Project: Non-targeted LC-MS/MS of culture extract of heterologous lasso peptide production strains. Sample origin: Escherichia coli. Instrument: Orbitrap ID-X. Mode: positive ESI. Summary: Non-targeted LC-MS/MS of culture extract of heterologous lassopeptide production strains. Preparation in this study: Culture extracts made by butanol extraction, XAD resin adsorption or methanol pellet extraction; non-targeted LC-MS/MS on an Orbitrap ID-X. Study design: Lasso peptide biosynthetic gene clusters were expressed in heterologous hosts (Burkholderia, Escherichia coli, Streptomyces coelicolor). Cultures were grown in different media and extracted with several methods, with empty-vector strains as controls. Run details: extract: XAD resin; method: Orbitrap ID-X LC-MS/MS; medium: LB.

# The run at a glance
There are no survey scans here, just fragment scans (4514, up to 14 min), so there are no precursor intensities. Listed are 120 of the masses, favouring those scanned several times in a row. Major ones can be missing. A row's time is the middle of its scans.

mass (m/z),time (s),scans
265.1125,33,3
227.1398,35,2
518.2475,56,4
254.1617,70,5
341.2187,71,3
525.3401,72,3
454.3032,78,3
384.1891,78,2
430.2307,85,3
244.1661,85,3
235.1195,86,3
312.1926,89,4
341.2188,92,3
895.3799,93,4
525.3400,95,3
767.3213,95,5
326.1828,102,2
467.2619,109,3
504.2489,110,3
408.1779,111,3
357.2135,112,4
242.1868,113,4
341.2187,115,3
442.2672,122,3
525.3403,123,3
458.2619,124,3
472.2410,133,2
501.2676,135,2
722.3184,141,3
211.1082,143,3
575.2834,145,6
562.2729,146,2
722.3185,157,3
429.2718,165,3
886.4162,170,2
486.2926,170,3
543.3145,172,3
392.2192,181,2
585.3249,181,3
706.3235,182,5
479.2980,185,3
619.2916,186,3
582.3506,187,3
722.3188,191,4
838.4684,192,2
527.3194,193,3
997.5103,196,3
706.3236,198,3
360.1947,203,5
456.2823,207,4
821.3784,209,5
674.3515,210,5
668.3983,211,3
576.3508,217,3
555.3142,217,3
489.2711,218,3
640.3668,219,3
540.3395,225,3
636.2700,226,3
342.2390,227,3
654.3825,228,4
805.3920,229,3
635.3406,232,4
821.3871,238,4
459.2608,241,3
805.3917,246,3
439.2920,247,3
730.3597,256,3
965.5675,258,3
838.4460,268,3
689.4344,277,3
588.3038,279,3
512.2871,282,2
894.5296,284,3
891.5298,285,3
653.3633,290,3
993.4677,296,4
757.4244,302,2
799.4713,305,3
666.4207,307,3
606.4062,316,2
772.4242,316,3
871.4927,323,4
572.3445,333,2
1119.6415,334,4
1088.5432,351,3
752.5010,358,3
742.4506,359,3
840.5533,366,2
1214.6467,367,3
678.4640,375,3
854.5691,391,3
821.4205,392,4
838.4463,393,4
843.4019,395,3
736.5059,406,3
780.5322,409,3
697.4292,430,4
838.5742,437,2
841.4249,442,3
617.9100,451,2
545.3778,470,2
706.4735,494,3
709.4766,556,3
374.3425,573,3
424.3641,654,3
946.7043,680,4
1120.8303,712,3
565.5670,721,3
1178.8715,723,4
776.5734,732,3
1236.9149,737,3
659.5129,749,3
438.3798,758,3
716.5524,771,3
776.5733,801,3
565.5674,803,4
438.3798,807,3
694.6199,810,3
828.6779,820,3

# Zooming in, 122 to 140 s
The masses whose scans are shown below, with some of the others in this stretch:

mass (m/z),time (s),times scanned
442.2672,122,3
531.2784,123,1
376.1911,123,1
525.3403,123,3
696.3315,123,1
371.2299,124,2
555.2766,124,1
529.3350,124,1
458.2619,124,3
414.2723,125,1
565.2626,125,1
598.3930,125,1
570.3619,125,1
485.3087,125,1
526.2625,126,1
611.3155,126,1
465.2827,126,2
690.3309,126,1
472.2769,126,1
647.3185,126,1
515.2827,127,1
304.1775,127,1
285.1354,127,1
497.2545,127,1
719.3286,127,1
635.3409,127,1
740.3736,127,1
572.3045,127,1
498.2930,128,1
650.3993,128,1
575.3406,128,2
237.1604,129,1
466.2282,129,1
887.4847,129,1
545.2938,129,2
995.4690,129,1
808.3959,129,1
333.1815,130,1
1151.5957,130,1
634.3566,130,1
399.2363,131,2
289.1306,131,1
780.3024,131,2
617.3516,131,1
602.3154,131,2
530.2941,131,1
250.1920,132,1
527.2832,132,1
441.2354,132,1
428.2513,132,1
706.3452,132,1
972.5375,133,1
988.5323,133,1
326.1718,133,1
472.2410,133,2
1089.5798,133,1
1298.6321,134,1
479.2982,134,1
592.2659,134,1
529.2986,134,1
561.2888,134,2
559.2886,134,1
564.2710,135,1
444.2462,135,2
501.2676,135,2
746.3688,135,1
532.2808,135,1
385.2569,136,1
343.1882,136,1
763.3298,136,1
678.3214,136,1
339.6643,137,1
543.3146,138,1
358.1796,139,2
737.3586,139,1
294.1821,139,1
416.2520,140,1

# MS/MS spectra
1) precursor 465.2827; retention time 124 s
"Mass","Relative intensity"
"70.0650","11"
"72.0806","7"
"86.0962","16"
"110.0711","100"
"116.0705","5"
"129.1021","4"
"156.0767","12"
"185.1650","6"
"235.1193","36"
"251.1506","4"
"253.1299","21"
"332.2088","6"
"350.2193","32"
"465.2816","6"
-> Likely formula C22H36N6O5 ([M+H]+, ion C22H37N6O5+). Class: Polypeptides.
Fragment ions:
  465.2816: precursor
  350.2193: C17H28N5O3+
  332.2088: C17H26N5O2+
  253.1299: C11H17N4O3+
  251.1506: C12H19N4O2+
  235.1193: C11H15N4O2+
  185.1650: C10H21N2O+
  156.0767: C6H10N3O2+
  129.1021: C6H13N2O+
  116.0705: C5H10NO2+
  110.0711: C5H8N3+
  86.0962: C5H12N+
  72.0806: C4H10N+
  70.0650: C4H8N+

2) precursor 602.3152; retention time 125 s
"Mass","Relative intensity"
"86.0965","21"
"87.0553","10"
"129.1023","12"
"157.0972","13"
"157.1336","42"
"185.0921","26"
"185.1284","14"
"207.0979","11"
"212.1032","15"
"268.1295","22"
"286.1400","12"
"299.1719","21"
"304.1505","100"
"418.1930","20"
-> Ion formula probably C25H44N7O10+.
Fragment ions:
  418.1930: C16H28N5O8+
  299.1719: C13H23N4O4+
  212.1032: C9H14N3O3+
  207.0979: C7H15N2O5+
  185.1284: C9H17N2O2+
  185.0921: C8H13N2O3+
  157.1336: C8H17N2O+
  157.0972: C7H13N2O2+
  129.1023: C6H13N2O+
  87.0553: C3H7N2O+
  86.0965: C5H12N+

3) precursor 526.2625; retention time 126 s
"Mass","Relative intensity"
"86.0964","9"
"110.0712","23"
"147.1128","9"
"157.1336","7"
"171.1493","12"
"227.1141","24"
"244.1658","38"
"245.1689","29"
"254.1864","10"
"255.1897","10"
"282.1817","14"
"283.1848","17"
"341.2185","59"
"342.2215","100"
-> [M+H]+ of C22H35N7O8; a weak lead is CC(C)CC(NC(=O)CNC(=O)C(N)CCC(=O)O)C(=O)NC(Cc1cnc[nH]1)C(=O)NC(C)C(=O)O or something close to it.
Fragment ions:
  282.1817: C14H24N3O3+
  254.1864: C13H24N3O2+
  244.1658: C11H22N3O3+
  227.1141: C9H15N4O3+
  171.1493: C9H19N2O+
  157.1336: C8H17N2O+
  147.1128: C6H15N2O2+
  110.0712: C5H8N3+
  86.0964: C5H12N+
Possible structures for C22H35N7O8 [M+H]+ (probability):
  CC(C)CC(NC(=O)CNC(=O)C(N)CCC(=O)O)C(=O)NC(Cc1cnc[nH]1)C(=O)NC(C)C(=O)O (10%)
  something else (90%)

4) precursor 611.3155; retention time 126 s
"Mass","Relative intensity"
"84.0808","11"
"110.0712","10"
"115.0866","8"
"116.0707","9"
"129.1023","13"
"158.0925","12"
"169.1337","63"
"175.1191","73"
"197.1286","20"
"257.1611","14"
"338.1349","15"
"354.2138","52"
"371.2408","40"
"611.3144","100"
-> Low-mass fragments fit 169.1337 C9H17N2O+, 158.0925 C6H12N3O2+, 129.1023 C6H13N2O+, 116.0707 C5H10NO2+, 115.0866 C5H11N2O+, 110.0712 C5H8N3+, 84.0808 C5H10N+.

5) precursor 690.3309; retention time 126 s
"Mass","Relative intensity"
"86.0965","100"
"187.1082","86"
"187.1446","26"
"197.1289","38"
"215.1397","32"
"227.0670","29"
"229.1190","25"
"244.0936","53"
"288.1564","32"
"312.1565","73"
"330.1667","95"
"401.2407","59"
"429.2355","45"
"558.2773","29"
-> Likely formula C28H47N7O13 ([M+H]+, ion C28H48N7O13+).
Fragment ions:
  558.2773: C24H40N5O10+
  429.2355: C19H33N4O7+
  401.2407: C18H33N4O6+
  215.1397: C10H19N2O3+
  197.1289: C10H17N2O2+
  187.1446: C9H19N2O2+
  187.1082: C8H15N2O3+
  86.0965: C5H12N+

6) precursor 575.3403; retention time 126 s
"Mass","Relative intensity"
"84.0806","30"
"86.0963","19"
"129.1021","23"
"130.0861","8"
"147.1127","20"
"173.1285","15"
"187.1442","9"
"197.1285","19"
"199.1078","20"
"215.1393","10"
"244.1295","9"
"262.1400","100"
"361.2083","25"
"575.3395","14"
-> Likely formula C25H46N6O9 ([M+H]+, ion C25H47N6O9+). Class: Polypeptides.
Fragment ions:
  575.3395: precursor
  361.2083: C15H29N4O6+
  262.1400: C10H20N3O5+
  244.1295: C10H18N3O4+
  215.1393: C10H19N2O3+
  199.1078: C9H15N2O3+
  197.1285: C10H17N2O2+
  187.1442: C9H19N2O2+
  173.1285: C8H17N2O2+
  147.1127: C6H15N2O2+
  130.0861: C6H12NO2+
  129.1021: C6H13N2O+
  86.0963: C5H12N+
  84.0806: C5H10N+

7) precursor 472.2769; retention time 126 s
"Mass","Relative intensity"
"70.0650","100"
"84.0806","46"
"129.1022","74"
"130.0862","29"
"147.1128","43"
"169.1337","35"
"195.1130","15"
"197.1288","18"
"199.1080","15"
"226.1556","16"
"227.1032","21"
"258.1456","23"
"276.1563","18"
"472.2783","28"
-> Likely formula C21H37N5O7 ([M+H]+, ion C21H38N5O7+). Class: Polypeptides.
Fragment ions:
  472.2783: precursor
  276.1563: C11H22N3O5+
  258.1456: C11H20N3O4+
  227.1032: C10H15N2O4+
  226.1556: C11H20N3O2+
  199.1080: C9H15N2O3+
  197.1288: C10H17N2O2+
  195.1130: C10H15N2O2+
  169.1337: C9H17N2O+
  147.1128: C6H15N2O2+
  130.0862: C6H12NO2+
  129.1022: C6H13N2O+
  84.0806: C5H10N+
  70.0650: C4H8N+

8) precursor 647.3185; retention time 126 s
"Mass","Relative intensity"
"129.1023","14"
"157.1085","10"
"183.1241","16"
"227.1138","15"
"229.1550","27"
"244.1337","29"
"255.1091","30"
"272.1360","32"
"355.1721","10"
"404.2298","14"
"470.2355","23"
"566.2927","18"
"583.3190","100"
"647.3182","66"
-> Low-mass fragments fit 157.1085 C6H13N4O+, 129.1023 C6H13N2O+.

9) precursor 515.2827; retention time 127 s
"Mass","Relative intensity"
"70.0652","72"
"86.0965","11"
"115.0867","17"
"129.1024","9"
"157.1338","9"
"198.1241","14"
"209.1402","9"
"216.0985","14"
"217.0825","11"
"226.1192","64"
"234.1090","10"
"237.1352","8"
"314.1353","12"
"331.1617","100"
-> Likely formula C22H38N6O8 ([M+H]+, ion C22H39N6O8+). Class: Polypeptides.
Fragment ions:
  331.1617: C13H23N4O6+
  314.1353: C13H20N3O6+
  237.1352: C11H17N4O2+
  234.1090: C8H16N3O5+
  226.1192: C10H16N3O3+
  216.0985: C8H14N3O4+
  209.1402: C10H17N4O+
  198.1241: C9H16N3O2+
  157.1338: C8H17N2O+
  129.1024: C6H13N2O+
  115.0867: C5H11N2O+
  86.0965: C5H12N+
  70.0652: C4H8N+
Possible structures for C22H38N6O8 [M+H]+ (probability):
  CC(C)CC(NC(=O)C(C)N)C(=O)N1CCCC1C(=O)NC(CCC(N)=O)C(=O)NC(CO)C(=O)O (in silico) (9%)
  CC(C)CC(N)C(=O)NC(C)C(=O)N1CCCC1C(=O)NC(C)C(=O)NCC(=O)NC(CO)C(=O)O (in silico) (4%)
  something else (87%)

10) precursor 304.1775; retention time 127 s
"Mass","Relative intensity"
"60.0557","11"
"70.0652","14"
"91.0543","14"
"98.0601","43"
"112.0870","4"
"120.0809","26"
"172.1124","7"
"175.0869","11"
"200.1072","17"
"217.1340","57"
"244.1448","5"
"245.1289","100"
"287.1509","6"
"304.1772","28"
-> Likely N=C(N)NCCCC1NC(=O)C(Cc2ccccc2)NC1=O or a close isomer (C15H21N5O2, [M+H]+). Class: Carboxylic acids and derivatives.
Fragment ions:
  304.1772: precursor
  287.1509: C15H19N4O2+ (loss of NH3)
  245.1289: C14H17N2O2+ (loss of CH5N3)
  244.1448: C14H18N3O+ (loss of CH4N2O)
  217.1340: C13H17N2O+ (loss of C2H5N3O)
  200.1072: C13H14NO+
  175.0869: C10H11N2O+
  172.1124: C12H14N+
  120.0809: C8H10N+
  112.0870: C5H10N3+
  98.0601: C5H8NO+
  91.0543: C7H7+
  70.0652: C4H8N+

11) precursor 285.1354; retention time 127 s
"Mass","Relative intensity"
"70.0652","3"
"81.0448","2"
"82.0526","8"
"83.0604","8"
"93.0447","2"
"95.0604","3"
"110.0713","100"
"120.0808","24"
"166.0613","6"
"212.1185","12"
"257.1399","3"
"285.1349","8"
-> Likely CYCLO(-HIS-PHE), O=C1NC(Cc2cnc[nH]2)C(=O)NC1Cc1ccccc1 or a close isomer (C15H16N4O2, [M+H]+). Class: Carboxylic acids and derivatives.
Fragment ions:
  285.1349: precursor
  212.1185: C13H14N3+ (loss of C2H3NO2)
  166.0613: C7H8N3O2+
  120.0808: C8H10N+
  110.0713: C5H8N3+
  83.0604: C4H7N2+

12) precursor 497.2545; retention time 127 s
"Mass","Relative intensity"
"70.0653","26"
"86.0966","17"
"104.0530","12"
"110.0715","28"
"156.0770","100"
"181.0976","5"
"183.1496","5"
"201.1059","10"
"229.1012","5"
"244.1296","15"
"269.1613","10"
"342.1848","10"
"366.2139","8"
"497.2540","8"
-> Likely formula C22H36N6O5S ([M+H]+, ion C22H37N6O5S+).
Fragment ions:
  497.2540: precursor
  366.2139: C17H28N5O4+
  342.1848: C16H28N3O3S+
  269.1613: C12H21N4O3+
  244.1296: C10H18N3O4+
  201.1059: C9H17N2OS+
  183.1496: C10H19N2O+
  181.0976: C9H13N2O2+
  156.0770: C6H10N3O2+
  110.0715: C5H8N3+
  104.0530: C4H10NS+
  86.0966: C5H12N+
  70.0653: C4H8N+

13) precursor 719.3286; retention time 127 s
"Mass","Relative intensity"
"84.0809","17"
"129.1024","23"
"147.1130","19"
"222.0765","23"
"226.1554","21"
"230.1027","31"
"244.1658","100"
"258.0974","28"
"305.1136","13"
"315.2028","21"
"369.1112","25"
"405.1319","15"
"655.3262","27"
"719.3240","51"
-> Low-mass fragments fit 147.1130 C6H15N2O2+, 129.1024 C6H13N2O+, 84.0809 C5H10N+.

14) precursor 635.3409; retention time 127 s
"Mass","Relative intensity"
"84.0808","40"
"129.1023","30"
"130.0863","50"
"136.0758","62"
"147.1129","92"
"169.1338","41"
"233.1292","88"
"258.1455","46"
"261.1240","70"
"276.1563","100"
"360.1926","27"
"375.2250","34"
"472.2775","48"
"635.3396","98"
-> Likely formula C30H46N6O9 ([M+H]+, ion C30H47N6O9+).
Fragment ions:
  635.3396: precursor
  472.2775: C21H38N5O7+
  375.2250: C16H31N4O6+
  360.1926: C19H26N3O4+
  276.1563: C11H22N3O5+
  261.1240: C14H17N2O3+
  258.1455: C11H20N3O4+
  233.1292: C13H17N2O2+
  169.1338: C9H17N2O+
  147.1129: C6H15N2O2+
  136.0758: C8H10NO+
  130.0863: C6H12NO2+
  129.1023: C6H13N2O+
  84.0808: C5H10N+

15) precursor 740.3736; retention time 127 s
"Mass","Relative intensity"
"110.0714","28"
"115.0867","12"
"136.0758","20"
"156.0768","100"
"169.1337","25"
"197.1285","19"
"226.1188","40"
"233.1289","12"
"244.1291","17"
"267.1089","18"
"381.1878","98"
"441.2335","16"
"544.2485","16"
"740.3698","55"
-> Likely formula C35H49N9O9 ([M+H]+, ion C35H50N9O9+). Class: Carboxylic acids and derivatives.
Fragment ions:
  740.3698: precursor
  544.2485: C20H34N9O9+
  267.1089: C11H15N4O4+
  244.1291: C10H18N3O4+
  233.1289: C13H17N2O2+
  226.1188: C10H16N3O3+
  197.1285: C10H17N2O2+
  169.1337: C9H17N2O+
  156.0768: C6H10N3O2+
  136.0758: C8H10NO+
  115.0867: C5H11N2O+
  110.0714: C5H8N3+
Possible structures for C35H49N9O9 [M+H]+ (probability):
  CC(C)C(N)C(=O)N1CCCC1C(=O)NC(Cc1ccc(O)cc1)C(=O)N1CCCC1C(=O)NC(CCC(N)=O)C(=O)NC(Cc1cnc[nH]1)C(=O)O (in silico) (10%)
  something else (90%)

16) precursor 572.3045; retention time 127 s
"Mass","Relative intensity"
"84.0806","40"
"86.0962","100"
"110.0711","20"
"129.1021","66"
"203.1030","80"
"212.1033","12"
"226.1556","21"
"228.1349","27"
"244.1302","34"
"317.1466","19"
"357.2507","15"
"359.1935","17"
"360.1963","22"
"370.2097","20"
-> Low-mass fragments fit 110.0711 C5H8N3+, 86.0962 C5H12N+, 84.0806 C5H10N+.

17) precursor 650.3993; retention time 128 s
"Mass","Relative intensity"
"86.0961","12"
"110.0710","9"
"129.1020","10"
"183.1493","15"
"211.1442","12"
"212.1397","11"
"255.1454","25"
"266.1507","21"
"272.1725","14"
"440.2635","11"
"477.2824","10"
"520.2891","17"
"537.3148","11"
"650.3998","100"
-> Ion formula probably C30H52N9O7+.
Fragment ions:
  650.3998: precursor
  537.3148: C24H41N8O6+
  520.2891: C24H38N7O6+
  477.2824: C23H37N6O5+
  272.1725: C11H22N5O3+
  266.1507: C13H20N3O3+
  255.1454: C11H19N4O3+
  212.1397: C10H18N3O2+
  211.1442: C11H19N2O2+
  183.1493: C10H19N2O+
  129.1020: C6H13N2O+
  110.0710: C5H8N3+
  86.0961: C5H12N+
Possible structures for C30H51N9O7 [M+H]+ (probability):
  CC(C)CC(NC(=O)C1CCCN1C(=O)C1CCCN1C(=O)C(C)N)C(=O)NC(CCCN=C(N)N)C(=O)N1CCCC1C(=O)O (15%)
  something else (85%)

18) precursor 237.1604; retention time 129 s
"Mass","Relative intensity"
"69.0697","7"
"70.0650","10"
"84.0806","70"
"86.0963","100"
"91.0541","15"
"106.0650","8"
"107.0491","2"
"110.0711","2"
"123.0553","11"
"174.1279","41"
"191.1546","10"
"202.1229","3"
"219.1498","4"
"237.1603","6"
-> Likely formula C13H20N2O2 ([M+H]+, ion C13H21N2O2+). Class: Benzene and substituted derivatives.
Fragment ions:
  237.1603: precursor
  191.1546: C12H19N2+ (loss of CH2O2)
  174.1279: C12H16N+ (loss of CH5NO2)
  123.0553: C6H7N2O+
  106.0650: C7H8N+
  91.0541: C7H7+
  86.0963: C5H12N+
  84.0806: C5H10N+
  70.0650: C4H8N+
  69.0697: C5H9+
Possible structures for C13H20N2O2 [M+H]+ (probability):
  NCCCCCNC(=O)C(O)c1ccccc1 (in silico) (24%)
  something else (76%)

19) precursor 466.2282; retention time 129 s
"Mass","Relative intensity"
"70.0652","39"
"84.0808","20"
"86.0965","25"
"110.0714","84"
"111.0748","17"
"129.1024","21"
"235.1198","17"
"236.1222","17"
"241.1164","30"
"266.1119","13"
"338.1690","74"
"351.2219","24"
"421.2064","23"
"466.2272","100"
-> Likely formula C19H33N5O7 ([M+Na]+, ion C19H33N5NaO7+).
Fragment ions:
  466.2272: precursor
  421.2064: C18H30N4NaO6+ (loss of CH3NO)
  338.1690: C14H25N3NaO5+
  266.1119: C10H17N3NaO4+
  241.1164: C9H18N2NaO4+
  129.1024: C6H13N2O+
  110.0714: C5H8N3+
  86.0965: C5H12N+
  84.0808: C5H10N+
  70.0652: C4H8N+

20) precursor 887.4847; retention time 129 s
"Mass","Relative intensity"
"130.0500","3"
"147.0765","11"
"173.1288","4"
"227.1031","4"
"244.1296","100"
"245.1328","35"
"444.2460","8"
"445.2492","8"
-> Likely formula C19H33N5O7 ([2M+H]+, ion C38H67N10O14+). Another ion of the same compound would help confirm this.
Fragment ions:
  147.0765: C5H11N2O3+

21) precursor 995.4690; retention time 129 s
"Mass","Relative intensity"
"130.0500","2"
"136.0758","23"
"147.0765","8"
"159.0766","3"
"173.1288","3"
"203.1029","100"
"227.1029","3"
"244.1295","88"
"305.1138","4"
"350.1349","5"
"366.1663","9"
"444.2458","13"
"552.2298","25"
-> Low-mass fragments fit 147.0765 C5H11N2O3+, 136.0758 C8H10NO+.

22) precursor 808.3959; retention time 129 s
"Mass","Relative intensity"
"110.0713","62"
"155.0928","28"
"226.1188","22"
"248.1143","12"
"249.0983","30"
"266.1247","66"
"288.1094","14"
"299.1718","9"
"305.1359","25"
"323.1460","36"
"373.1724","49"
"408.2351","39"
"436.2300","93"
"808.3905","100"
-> Low-mass fragments fit 155.0928 C6H11N4O+, 110.0713 C5H8N3+.

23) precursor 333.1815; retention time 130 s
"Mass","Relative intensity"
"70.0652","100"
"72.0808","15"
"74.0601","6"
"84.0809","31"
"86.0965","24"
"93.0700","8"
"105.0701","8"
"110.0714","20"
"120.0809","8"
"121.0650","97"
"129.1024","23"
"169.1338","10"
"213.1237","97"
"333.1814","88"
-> Likely formula C18H24N2O4 ([M+H]+, ion C18H25N2O4+).
Fragment ions:
  333.1814: precursor
  213.1237: C10H17N2O3+
  169.1338: C9H17N2O+
  129.1024: C6H13N2O+
  121.0650: C8H9O+
  120.0809: C8H10N+
  105.0701: C8H9+
  93.0700: C7H9+
  86.0965: C5H12N+
  84.0809: C5H10N+
  74.0601: C3H8NO+
  72.0808: C4H10N+
  70.0652: C4H8N+

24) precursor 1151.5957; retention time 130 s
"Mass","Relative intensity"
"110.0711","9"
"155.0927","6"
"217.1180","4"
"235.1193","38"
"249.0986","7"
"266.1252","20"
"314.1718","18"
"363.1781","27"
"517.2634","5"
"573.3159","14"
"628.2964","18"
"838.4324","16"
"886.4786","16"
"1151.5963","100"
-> Low-mass fragments fit 155.0927 C6H11N4O+, 110.0711 C5H8N3+.

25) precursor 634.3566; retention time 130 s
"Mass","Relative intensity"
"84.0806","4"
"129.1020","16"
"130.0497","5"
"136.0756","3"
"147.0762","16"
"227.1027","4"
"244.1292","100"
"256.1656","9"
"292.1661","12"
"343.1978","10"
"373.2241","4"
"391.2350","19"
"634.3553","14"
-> Likely formula C30H47N7O8 ([M+H]+, ion C30H48N7O8+). Class: Carboxylic acids and derivatives.
Fragment ions:
  634.3553: precursor
  391.2350: C20H31N4O4+
  343.1978: C15H27N4O5+
  292.1661: C15H22N3O3+
  256.1656: C12H22N3O3+
  244.1292: C10H18N3O4+
  227.1027: C10H15N2O4+
  147.0762: C5H11N2O3+
  130.0497: C5H8NO3+
  129.1020: C6H13N2O+
  84.0806: C5H10N+
Possible structures for C30H47N7O8 [M+H]+ (probability):
  CC(C)C(NC(=O)C(CCCCN)NC(=O)C(N)Cc1ccc(O)cc1)C(=O)N1CCCC1C(=O)NC(CCC(N)=O)C(=O)O (in silico) (21%)
  CC(C)C(NC(=O)C(Cc1ccc(O)cc1)NC(=O)C(N)CCCCN)C(=O)N1CCCC1C(=O)NC(CCC(N)=O)C(=O)O (in silico) (4%)
  something else (75%)

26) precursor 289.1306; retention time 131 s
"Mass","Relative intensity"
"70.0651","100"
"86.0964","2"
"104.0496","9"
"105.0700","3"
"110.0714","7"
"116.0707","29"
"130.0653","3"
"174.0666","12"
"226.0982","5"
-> Formula only (level 4): C14H16N4O3, [M+H]+.
Fragment ions:
  226.0982: C13H12N3O+ (loss of CH5NO2)
  174.0666: C9H8N3O+
  116.0707: C5H10NO2+
  110.0714: C5H8N3+
  104.0496: C7H6N+
  70.0651: C4H8N+

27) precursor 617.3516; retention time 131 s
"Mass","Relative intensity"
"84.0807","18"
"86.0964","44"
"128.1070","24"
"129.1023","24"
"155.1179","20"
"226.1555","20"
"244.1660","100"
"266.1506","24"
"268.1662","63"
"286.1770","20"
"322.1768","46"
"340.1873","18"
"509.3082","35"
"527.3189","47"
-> Low-mass fragments fit 155.1179 C8H15N2O+, 129.1023 C6H13N2O+, 128.1070 C7H14NO+, 86.0964 C5H12N+, 84.0807 C5H10N+. Tentative formulas, best first: C27H49N6O10+ 0.46.

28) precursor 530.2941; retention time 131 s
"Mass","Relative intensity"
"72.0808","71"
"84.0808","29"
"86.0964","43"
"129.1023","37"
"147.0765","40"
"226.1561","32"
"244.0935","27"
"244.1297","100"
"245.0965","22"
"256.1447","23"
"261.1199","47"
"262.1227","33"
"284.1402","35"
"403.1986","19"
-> Likely formula C22H39N7O8 ([M+H]+, ion C22H40N7O8+). Class: Polypeptides.
Fragment ions:
  403.1986: C20H27N4O5+
  284.1402: C16H18N3O2+
  262.1227: C18H16NO+
  261.1199: C9H17N4O5+
  256.1447: C15H18N3O+
  226.1561: C11H20N3O2+
  147.0765: C5H11N2O3+
  129.1023: C6H13N2O+
  86.0964: C5H12N+
  84.0808: C5H10N+
  72.0808: C4H10N+

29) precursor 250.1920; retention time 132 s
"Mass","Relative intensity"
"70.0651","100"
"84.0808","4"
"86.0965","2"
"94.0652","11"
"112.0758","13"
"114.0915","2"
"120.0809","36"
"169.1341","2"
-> Likely formula C14H23N3O ([M+H]+, ion C14H24N3O+).
Fragment ions:
  120.0809: C8H10N+
  112.0758: C6H10NO+
  94.0652: C6H8N+
  84.0808: C5H10N+
  70.0651: C4H8N+

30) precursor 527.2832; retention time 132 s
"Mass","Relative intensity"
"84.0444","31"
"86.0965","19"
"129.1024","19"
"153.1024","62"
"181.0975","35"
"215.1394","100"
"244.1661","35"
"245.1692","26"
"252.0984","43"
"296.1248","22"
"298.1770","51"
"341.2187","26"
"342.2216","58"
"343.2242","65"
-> Ion formula probably C23H39N6O8+.
Fragment ions:
  298.1770: C14H24N3O4+
  296.1248: C13H18N3O5+
  252.0984: C11H14N3O4+
  244.1661: C11H22N3O3+
  215.1394: C10H19N2O3+
  181.0975: C9H13N2O2+
  153.1024: C8H13N2O+
  129.1024: C6H13N2O+
  86.0965: C5H12N+
  84.0444: C4H6NO+

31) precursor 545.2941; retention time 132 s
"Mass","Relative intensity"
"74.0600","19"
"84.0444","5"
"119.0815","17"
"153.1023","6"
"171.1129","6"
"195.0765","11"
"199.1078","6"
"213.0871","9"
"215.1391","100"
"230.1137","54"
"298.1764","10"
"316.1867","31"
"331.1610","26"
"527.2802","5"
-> Likely formula C23H40N6O9 ([M+H]+, ion C23H41N6O9+). Class: Carboxylic acids and derivatives.
Fragment ions:
  331.1610: C13H23N4O6+
  316.1867: C14H26N3O5+
  298.1764: C14H24N3O4+
  230.1137: C9H16N3O4+
  215.1391: C10H19N2O3+
  213.0871: C9H13N2O4+
  199.1078: C9H15N2O3+
  195.0765: C9H11N2O3+
  171.1129: C8H15N2O2+
  153.1023: C8H13N2O+
  119.0815: C4H11N2O2+
  84.0444: C4H6NO+
  74.0600: C3H8NO+
Possible structures for C23H40N6O9 [M+H]+ (probability):
  CC(C)C(NC(=O)C1CCCN1C(=O)C(NC(=O)C(CCC(N)=O)NC(=O)C(N)C(C)O)C(C)O)C(=O)O (in silico) (22%)
  something else (78%)

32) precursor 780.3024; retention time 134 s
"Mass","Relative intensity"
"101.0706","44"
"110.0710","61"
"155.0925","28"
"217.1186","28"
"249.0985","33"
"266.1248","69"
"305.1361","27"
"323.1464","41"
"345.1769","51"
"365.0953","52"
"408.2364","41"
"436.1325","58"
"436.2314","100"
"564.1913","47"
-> Low-mass fragments fit 155.0925 C6H11N4O+, 110.0710 C5H8N3+, 101.0706 C4H9N2O+.

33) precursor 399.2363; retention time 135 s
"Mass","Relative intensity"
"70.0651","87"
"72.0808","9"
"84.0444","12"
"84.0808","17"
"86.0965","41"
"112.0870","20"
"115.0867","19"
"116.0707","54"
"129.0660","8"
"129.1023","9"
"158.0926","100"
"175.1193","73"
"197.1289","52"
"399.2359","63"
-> Likely formula C17H30N6O5 ([M+H]+, ion C17H31N6O5+). Class: Polypeptides.
Fragment ions:
  399.2359: precursor
  197.1289: C10H17N2O2+
  175.1193: C6H15N4O2+
  158.0926: C6H12N3O2+
  129.1023: C6H13N2O+
  129.0660: C5H9N2O2+
  116.0707: C5H10NO2+
  115.0867: C5H11N2O+
  112.0870: C5H10N3+
  86.0965: C5H12N+
  84.0808: C5H10N+
  84.0444: C4H6NO+
  72.0808: C4H10N+
  70.0651: C4H8N+
Possible structures for C17H30N6O5 [M+H]+ (probability):
  CC(C)CC(NC(=O)C1CCC(=O)N1)C(=O)NC(CCCN=C(N)N)C(=O)O (45%)
  Pyroglutamylisoleucylarginine, CCC(C)C(NC(=O)C1CCC(=O)N1)C(=O)NC(CCCN=C(N)N)C(=O)O (12%)
  something else (43%)

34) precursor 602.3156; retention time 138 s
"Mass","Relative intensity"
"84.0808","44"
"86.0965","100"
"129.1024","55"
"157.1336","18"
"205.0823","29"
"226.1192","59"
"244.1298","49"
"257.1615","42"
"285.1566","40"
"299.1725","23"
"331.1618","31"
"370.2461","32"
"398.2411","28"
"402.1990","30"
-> Likely formula C25H43N7O10 ([M+H]+, ion C25H44N7O10+).
Fragment ions:
  402.1990: C16H28N5O7+
  398.2411: C18H32N5O5+
  370.2461: C17H32N5O4+
  331.1618: C13H23N4O6+
  299.1725: C13H23N4O4+
  285.1566: C12H21N4O4+
  257.1615: C11H21N4O3+
  226.1192: C10H16N3O3+
  205.0823: C7H13N2O5+
  157.1336: C8H17N2O+
  129.1024: C6H13N2O+
  86.0965: C5H12N+
  84.0808: C5H10N+

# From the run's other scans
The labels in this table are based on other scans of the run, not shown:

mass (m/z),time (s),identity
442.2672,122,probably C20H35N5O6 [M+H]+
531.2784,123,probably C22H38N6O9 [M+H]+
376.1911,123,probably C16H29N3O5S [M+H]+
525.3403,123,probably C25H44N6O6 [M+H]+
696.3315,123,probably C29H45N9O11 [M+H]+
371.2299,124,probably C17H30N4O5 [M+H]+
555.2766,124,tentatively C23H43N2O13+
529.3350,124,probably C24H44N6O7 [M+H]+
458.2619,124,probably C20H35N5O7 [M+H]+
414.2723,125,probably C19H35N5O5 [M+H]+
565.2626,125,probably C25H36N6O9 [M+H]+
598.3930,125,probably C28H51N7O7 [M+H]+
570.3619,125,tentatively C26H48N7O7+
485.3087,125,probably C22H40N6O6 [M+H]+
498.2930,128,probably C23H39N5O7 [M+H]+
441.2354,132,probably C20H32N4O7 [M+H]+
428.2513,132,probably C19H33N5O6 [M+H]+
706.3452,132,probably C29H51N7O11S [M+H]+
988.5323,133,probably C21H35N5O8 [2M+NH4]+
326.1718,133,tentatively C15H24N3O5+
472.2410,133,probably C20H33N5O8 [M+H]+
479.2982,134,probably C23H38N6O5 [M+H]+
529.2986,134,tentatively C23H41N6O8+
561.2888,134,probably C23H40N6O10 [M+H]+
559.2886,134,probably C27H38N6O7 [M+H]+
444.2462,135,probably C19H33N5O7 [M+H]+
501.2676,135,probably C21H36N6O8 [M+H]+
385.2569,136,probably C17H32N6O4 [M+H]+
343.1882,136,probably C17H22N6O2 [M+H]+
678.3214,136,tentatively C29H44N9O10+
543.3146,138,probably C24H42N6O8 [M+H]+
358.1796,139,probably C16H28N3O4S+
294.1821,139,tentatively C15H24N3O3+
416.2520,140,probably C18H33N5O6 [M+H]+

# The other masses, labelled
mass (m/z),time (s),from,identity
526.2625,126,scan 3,"tentatively CC(C)CC(NC(=O)CNC(=O)C(N)CCC(=O)O)C(=O)NC(Cc1cnc[nH]1)C(=O)NC(C)C(=O)O or an isomer, C22H35N7O8 [M+H]+"
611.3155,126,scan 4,unknown
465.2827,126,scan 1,probably C22H36N6O5 [M+H]+
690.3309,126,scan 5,probably C28H47N7O13 [M+H]+
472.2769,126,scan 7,probably C21H37N5O7 [M+H]+
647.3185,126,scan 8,unknown
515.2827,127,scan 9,probably C22H38N6O8 [M+H]+
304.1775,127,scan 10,"likely N=C(N)NCCCC1NC(=O)C(Cc2ccccc2)NC1=O or an isomer, C15H21N5O2 [M+H]+"
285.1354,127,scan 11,"likely CYCLO(-HIS-PHE) or an isomer, C15H16N4O2 [M+H]+"
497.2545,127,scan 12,probably C22H36N6O5S [M+H]+
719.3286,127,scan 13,unknown
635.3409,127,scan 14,probably C30H46N6O9 [M+H]+
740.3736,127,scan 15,probably C35H49N9O9 [M+H]+
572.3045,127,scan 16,unknown
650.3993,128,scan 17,tentatively C30H52N9O7+
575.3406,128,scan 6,probably C25H46N6O9 [M+H]+
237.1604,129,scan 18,probably C13H20N2O2 [M+H]+
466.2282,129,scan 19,probably C19H33N5O7 [M+Na]+
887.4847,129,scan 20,probably C19H33N5O7 [2M+H]+
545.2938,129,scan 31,probably C23H40N6O9 [M+H]+
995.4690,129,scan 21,unknown
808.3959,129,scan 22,unknown
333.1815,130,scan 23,probably C18H24N2O4 [M+H]+
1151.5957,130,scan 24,unknown
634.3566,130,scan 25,probably C30H47N7O8 [M+H]+
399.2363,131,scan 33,probably C17H30N6O5 [M+H]+
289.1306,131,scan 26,probably C14H16N4O3 [M+H]+
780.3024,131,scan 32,unknown
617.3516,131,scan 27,unknown
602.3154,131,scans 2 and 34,probably C25H43N7O10 [M+H]+
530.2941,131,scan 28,probably C22H39N7O8 [M+H]+
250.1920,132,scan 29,probably C14H23N3O [M+H]+
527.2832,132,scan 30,tentatively C23H39N6O8+
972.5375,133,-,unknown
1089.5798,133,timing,probably [2M+H]+ of the molecule that gives 545.2938 (C23H40N6O9)
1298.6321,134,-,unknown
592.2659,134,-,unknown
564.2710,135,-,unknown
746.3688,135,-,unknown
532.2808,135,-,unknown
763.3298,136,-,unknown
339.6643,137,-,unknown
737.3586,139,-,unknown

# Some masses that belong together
- At 129 s, 2 masses probably come from one molecule, C23H40N6O9: 545.2938 [M+H]+ and 1089.5798 [2M+H]+.